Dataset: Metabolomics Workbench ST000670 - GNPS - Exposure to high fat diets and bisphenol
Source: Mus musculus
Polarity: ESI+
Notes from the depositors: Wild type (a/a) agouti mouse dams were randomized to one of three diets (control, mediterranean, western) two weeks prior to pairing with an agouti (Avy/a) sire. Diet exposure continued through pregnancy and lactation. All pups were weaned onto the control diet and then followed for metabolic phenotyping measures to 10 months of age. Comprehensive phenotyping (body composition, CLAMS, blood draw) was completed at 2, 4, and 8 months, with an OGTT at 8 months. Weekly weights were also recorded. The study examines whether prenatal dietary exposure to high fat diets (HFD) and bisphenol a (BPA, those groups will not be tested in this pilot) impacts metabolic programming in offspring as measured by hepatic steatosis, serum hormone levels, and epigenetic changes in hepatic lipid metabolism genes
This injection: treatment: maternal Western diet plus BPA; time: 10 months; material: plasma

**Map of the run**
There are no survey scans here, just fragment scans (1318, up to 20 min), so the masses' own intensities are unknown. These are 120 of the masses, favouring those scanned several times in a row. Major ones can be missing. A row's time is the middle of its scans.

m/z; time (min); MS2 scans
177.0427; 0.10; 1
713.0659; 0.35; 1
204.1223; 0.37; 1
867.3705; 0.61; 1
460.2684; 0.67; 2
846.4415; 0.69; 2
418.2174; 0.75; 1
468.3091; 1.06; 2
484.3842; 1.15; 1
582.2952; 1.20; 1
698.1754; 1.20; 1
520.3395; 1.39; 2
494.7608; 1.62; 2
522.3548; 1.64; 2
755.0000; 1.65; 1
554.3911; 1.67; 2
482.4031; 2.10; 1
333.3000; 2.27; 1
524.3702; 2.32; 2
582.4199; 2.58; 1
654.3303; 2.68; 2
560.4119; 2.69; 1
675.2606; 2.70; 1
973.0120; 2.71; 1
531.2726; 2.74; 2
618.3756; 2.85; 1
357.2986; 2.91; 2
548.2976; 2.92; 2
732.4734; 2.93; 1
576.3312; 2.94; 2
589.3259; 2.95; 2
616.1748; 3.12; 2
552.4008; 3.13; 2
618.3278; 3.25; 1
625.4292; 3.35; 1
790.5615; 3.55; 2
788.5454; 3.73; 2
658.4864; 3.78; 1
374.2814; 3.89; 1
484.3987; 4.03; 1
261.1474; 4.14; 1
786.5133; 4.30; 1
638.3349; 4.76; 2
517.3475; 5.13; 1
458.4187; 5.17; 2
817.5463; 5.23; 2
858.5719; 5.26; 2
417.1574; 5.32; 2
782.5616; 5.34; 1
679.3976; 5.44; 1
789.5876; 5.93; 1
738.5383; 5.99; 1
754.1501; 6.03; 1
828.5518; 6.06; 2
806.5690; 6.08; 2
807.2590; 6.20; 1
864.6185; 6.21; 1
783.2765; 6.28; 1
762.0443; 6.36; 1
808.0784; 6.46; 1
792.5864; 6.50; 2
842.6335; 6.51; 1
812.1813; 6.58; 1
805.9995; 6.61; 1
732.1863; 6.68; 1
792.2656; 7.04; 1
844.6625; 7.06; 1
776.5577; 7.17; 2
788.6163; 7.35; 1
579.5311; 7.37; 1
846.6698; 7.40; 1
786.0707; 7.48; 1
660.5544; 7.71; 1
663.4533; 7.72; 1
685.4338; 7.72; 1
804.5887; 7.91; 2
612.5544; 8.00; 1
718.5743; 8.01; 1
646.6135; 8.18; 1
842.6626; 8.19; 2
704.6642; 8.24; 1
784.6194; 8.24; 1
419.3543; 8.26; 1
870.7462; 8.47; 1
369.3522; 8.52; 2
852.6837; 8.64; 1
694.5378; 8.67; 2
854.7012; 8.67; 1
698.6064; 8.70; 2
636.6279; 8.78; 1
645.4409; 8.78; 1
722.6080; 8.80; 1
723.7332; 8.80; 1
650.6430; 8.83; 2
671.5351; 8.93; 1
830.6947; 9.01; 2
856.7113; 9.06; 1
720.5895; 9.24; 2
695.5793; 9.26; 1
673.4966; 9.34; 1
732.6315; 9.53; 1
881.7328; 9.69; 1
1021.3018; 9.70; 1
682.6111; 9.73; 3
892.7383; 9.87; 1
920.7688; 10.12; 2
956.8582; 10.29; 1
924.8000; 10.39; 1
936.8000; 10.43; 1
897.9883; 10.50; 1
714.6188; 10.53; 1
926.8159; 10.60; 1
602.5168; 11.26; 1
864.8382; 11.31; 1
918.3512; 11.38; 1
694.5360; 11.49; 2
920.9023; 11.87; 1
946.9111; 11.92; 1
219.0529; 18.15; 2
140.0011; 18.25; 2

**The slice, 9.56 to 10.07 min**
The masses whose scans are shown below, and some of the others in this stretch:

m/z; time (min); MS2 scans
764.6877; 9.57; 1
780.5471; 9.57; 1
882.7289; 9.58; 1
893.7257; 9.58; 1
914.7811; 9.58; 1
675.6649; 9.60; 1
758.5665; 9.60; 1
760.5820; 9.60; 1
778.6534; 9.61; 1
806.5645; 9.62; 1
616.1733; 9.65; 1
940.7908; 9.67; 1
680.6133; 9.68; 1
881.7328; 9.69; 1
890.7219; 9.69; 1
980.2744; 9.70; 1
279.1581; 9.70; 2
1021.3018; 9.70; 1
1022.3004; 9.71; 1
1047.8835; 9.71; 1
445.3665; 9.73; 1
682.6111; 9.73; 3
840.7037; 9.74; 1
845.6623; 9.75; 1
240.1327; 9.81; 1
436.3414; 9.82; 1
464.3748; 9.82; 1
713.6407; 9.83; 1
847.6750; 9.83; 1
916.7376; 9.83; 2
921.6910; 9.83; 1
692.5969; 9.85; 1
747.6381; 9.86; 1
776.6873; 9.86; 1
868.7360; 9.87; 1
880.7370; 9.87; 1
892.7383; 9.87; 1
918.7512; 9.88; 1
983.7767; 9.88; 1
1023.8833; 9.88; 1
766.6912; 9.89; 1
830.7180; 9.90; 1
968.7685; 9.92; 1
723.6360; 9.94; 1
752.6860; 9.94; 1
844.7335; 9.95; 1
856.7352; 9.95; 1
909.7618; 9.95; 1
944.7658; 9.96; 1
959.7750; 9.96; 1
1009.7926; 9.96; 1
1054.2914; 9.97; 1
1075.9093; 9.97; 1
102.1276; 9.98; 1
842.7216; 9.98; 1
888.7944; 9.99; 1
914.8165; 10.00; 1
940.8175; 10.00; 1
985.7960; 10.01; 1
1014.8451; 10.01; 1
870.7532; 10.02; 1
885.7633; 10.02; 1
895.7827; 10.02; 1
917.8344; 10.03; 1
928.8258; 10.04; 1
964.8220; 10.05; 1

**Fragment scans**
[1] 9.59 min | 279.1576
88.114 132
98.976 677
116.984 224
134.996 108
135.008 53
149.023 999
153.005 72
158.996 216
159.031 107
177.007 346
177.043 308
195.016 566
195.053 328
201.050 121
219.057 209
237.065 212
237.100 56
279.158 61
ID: Likely formula C16H22O4 ([M+H]+, ion C16H23O4+). Much of the strong signal is not assigned to this ion.

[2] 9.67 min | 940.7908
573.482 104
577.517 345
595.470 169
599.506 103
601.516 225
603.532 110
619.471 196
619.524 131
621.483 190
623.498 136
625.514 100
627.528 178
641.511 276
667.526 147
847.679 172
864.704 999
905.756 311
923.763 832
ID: Precursor loses NH3 to 923.763, H2O + NH3 to 905.756. Formula: undetermined. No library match.

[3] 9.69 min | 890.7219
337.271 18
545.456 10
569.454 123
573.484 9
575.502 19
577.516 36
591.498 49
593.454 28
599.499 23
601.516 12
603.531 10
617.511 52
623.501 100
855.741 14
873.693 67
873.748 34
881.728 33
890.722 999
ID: Peaks explained: 873.693 C57H93O6+, 623.501 C41H67O4+, 617.511 C39H69O5+, 591.498 C37H67O5+, 577.516 C37H69O4+, 569.454 C37H61O4+. triacylglycerol; TG 54:9; C57H92O6; [M+NH4]+. Sum composition; the individual chains are not resolved.

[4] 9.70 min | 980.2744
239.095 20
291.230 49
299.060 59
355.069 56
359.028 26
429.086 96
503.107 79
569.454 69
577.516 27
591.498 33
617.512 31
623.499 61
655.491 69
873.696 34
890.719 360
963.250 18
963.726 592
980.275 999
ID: Likely siloxane background ion. This scan alone may not settle the call.

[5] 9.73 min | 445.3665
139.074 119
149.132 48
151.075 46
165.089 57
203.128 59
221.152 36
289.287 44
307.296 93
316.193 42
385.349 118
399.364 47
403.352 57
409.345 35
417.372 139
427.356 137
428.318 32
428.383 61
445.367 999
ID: The ion is C29H49O3+.

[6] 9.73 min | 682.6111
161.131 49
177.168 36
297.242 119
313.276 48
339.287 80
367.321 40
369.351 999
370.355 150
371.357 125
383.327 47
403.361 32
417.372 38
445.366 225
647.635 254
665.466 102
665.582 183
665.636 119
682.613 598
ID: Likely the lipid CE 18:2;O (C45H76O3, [M+NH4]+).

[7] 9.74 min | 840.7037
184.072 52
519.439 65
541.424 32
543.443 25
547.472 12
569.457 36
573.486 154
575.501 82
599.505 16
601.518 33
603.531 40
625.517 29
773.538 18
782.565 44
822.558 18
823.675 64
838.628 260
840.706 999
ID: [M+NH4]+ of TG 50:6, C53H90O6 (rule-based lipid annotation).

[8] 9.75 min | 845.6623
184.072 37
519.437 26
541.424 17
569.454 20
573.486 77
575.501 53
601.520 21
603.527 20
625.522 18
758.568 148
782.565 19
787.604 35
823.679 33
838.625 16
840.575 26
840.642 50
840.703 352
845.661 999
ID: Elutes with scan 7, and the two masses fit one molecule, C53H90O6, as [M+NH4]+ there and [M+Na]+ here. So this ion is probably C53H90NaO6+.

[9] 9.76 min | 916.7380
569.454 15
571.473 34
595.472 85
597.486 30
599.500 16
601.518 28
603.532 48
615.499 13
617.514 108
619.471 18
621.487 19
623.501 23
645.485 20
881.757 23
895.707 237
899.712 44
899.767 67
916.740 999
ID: Precursor loses NH3 to 899.712. The ion is C59H98NO6+. Likely class: Glycerolipids.

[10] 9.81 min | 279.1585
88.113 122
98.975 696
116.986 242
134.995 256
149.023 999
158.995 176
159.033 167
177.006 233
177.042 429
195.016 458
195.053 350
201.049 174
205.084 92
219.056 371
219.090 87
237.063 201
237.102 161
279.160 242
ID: Likely formula C16H22O4 ([M+H]+, ion C16H23O4+). Much of the strong signal is not assigned to this ion.

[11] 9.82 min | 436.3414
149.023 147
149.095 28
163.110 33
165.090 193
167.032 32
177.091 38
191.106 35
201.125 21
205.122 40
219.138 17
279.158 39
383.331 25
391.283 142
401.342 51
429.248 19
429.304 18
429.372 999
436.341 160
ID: Precursor loses C2H7N to 391.283. The ion is C26H46NO4+. This scan alone may not settle the call. Much of the strong signal is not assigned to this ion.

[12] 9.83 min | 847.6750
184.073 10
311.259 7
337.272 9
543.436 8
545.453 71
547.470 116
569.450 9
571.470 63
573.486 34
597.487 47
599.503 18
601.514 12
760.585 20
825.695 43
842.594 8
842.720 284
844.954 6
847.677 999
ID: Best ion formula, uncertain: C53H92NaO6+. Likely class: Glycerolipids.

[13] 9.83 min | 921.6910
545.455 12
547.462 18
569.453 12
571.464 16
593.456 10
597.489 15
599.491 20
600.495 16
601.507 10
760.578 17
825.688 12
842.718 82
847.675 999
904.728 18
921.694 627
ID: The ion is C59H94NaO6+. This ion alone may not settle the call.

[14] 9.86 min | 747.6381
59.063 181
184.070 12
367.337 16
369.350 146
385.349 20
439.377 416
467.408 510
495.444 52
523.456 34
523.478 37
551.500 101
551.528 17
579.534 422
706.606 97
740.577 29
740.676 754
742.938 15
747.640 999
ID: Best ion formula, uncertain: C49H83N2O3+. This ion alone may not settle the call.

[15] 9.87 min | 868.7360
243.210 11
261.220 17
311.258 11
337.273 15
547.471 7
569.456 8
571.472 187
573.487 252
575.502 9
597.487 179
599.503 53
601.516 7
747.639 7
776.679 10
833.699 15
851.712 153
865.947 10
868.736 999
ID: Assigned product ions: 851.712 C55H95O6+, 599.503 C39H67O4+, 597.487 C39H65O4+, 573.487 C37H65O4+, 571.472 C37H63O4+, 261.220 C18H29O+. Lipid: TG 52:6 (C55H94O6, [M+NH4]+).

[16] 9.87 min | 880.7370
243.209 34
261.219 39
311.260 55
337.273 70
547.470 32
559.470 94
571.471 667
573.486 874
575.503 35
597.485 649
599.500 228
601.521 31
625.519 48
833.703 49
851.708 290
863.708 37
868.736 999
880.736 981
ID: The ion is C56H98NO6+.

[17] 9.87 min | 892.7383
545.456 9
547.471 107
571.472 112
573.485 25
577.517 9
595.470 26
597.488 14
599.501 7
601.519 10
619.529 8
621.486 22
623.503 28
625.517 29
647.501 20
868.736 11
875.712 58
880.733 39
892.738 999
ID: Fragment formulas: 875.712 C57H95O6+, 625.517 C41H69O4+, 571.472 C37H63O4+, 547.471 C35H63O4+. The ion is C57H98NO6+. Likely class: Glycerolipids.

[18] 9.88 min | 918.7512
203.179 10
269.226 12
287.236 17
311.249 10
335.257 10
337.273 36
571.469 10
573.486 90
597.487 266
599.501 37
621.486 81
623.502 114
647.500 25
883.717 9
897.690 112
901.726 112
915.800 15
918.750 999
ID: Assigned ions: 623.502 C41H67O4+, 597.487 C39H65O4+. Level 3: TG 56:9 | C59H96O6 | [M+NH4]+.

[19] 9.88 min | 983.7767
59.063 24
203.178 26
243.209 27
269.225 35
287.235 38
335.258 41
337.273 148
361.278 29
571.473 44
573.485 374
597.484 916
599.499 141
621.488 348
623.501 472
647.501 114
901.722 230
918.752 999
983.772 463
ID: A weak lead: PS O-50:4, C56H104NO9P, [M+NH4]+.

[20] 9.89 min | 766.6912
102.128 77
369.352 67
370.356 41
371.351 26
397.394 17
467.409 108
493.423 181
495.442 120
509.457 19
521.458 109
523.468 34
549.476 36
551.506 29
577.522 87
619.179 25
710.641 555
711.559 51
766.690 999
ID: Fragment formulas: 521.458 C33H61O4+, 495.442 C31H59O4+, 493.423 C31H57O4+. The ion is C47H92NO6+. Likely class: Glycerolipids.

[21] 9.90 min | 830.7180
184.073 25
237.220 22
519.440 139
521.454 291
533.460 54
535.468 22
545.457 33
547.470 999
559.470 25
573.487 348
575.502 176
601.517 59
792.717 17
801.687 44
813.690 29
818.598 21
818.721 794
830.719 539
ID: The ion is C52H96NO6+. Likely class: Glycerolipids.

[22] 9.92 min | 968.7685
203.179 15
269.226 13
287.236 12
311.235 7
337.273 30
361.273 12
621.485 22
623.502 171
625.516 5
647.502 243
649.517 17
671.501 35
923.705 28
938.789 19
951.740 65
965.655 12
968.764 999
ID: Assigned ions: 951.740 C63H99O6+, 671.501 C45H67O4+, 647.502 C43H67O4+, 623.502 C41H67O4+, 621.485 C41H65O4+, 337.273 C21H37O3+. Level 3: TG 60:12 | C63H98O6 | [M+NH4]+. Sum composition; the individual chains are not resolved.

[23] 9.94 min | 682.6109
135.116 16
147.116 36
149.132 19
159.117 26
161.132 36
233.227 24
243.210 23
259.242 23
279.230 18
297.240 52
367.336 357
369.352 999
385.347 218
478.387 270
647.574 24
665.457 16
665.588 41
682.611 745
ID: Lipid CE 18:2;O (C45H76O3, [M+NH4]+); chains and positions are not fixed.

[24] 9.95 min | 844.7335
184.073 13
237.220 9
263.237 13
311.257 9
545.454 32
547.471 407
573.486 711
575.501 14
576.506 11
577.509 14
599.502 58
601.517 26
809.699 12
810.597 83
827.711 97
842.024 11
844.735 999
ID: Lipid: TG 50:4 (C53H94O6, [M+NH4]+). Sum composition; the individual chains are not resolved.

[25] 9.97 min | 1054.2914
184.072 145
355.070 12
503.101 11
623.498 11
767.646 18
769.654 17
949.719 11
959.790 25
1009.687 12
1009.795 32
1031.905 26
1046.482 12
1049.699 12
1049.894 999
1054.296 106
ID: Likely siloxane background ion. This scan alone may not settle the call.

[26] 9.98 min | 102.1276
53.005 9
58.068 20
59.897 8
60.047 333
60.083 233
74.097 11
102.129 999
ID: Best ion formula, uncertain: C6H16N+.

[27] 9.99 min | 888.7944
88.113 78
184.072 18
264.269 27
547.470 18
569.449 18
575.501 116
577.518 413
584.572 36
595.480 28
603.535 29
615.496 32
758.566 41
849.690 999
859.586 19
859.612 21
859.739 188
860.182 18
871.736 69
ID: The ion is C56H106NO6+. This scan alone may not settle the call.

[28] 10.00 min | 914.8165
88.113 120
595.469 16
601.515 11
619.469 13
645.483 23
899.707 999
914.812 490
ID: Best ion formula, uncertain: C58H108NO6+. Much of the strong signal is not assigned to this ion.

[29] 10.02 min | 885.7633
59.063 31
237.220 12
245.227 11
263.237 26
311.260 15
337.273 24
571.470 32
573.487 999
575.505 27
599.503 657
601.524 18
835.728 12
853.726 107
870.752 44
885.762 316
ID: Best ion formula, uncertain: C55H101N2O6+. This ion alone may not settle the call.

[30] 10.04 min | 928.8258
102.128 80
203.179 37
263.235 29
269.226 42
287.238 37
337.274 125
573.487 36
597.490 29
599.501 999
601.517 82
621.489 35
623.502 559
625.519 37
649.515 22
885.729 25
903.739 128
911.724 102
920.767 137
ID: Peaks explained: 601.517 C39H69O4+, 599.501 C39H67O4+, 337.274 C21H37O3+, 269.226 C20H29+. Best ion formula, uncertain: C59H110NO6+.

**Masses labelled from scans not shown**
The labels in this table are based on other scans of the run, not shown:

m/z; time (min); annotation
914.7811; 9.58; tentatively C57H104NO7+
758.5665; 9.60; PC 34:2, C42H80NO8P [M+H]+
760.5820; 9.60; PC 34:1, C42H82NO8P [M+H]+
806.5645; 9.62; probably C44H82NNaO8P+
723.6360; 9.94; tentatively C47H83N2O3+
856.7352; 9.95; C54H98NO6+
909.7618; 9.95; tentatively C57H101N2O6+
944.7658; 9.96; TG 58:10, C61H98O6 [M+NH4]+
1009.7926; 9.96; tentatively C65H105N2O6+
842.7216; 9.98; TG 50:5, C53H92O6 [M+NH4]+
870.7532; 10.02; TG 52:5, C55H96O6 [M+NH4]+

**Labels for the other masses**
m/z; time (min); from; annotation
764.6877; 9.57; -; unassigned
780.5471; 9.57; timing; probably [M+Na]+ of the molecule that gives 758.5665 (PC 34:2)
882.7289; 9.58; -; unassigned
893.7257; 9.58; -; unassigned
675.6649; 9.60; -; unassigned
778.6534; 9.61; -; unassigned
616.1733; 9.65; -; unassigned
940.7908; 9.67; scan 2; unassigned
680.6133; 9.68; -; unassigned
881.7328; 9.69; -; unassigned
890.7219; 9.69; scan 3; TG 54:9, C57H92O6 [M+NH4]+
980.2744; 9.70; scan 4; probably a siloxane background ion
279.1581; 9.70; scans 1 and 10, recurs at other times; probably C16H22O4 [M+H]+ (the spectrum may be mixed) (perhaps background, or a peak's tail)
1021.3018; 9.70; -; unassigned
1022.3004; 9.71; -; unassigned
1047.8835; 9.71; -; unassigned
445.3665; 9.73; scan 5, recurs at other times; C29H49O3+ (perhaps background, or a peak's tail)
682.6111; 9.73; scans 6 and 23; likely CE 18:2;O, C45H76O3 [M+NH4]+
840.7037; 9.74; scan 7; TG 50:6, C53H90O6 [M+NH4]+
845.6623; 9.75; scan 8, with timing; probably [M+Na]+ of the molecule that gives 840.7037 (TG 50:6)
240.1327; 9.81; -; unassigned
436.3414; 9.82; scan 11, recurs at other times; probably C26H46NO4+ (the spectrum may be mixed) (perhaps background, or a peak's tail)
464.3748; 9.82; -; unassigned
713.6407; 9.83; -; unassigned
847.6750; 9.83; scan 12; tentatively C53H92NaO6+
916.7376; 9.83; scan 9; C59H98NO6+
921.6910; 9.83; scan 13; probably C59H94NaO6+
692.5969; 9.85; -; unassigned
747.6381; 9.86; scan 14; tentatively C49H83N2O3+
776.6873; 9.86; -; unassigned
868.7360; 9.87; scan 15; TG 52:6, C55H94O6 [M+NH4]+
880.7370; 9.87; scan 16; C56H98NO6+
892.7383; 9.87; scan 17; C57H98NO6+
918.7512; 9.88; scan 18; TG 56:9, C59H96O6 [M+NH4]+
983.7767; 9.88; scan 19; tentatively PS O-50:4, C56H104NO9P [M+NH4]+
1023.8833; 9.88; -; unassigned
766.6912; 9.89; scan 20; C47H92NO6+
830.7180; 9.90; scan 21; C52H96NO6+
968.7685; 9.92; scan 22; TG 60:12, C63H98O6 [M+NH4]+
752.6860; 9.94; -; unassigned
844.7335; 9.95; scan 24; TG 50:4, C53H94O6 [M+NH4]+
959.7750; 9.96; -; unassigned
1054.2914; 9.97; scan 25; probably a siloxane background ion
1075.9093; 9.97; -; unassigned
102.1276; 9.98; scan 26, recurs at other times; tentatively C6H16N+ (perhaps background, or a peak's tail)
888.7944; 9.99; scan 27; probably C56H106NO6+
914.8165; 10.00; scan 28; tentatively C58H108NO6+ (the spectrum may be mixed)
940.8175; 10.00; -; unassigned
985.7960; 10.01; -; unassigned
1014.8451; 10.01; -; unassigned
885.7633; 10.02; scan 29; tentatively C55H101N2O6+
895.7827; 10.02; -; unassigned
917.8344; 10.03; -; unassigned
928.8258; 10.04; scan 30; tentatively C59H110NO6+
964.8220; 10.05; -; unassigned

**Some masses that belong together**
- At 9.60 min, 2 masses probably come from one molecule, PC 34:2 (C42H80NO8P): 758.5665 [M+H]+ and 780.5471 [M+Na]+.
- At 9.74 min, 2 masses probably come from one molecule, TG 50:6 (C53H90O6): 840.7037 [M+NH4]+ and 845.6623 [M+Na]+.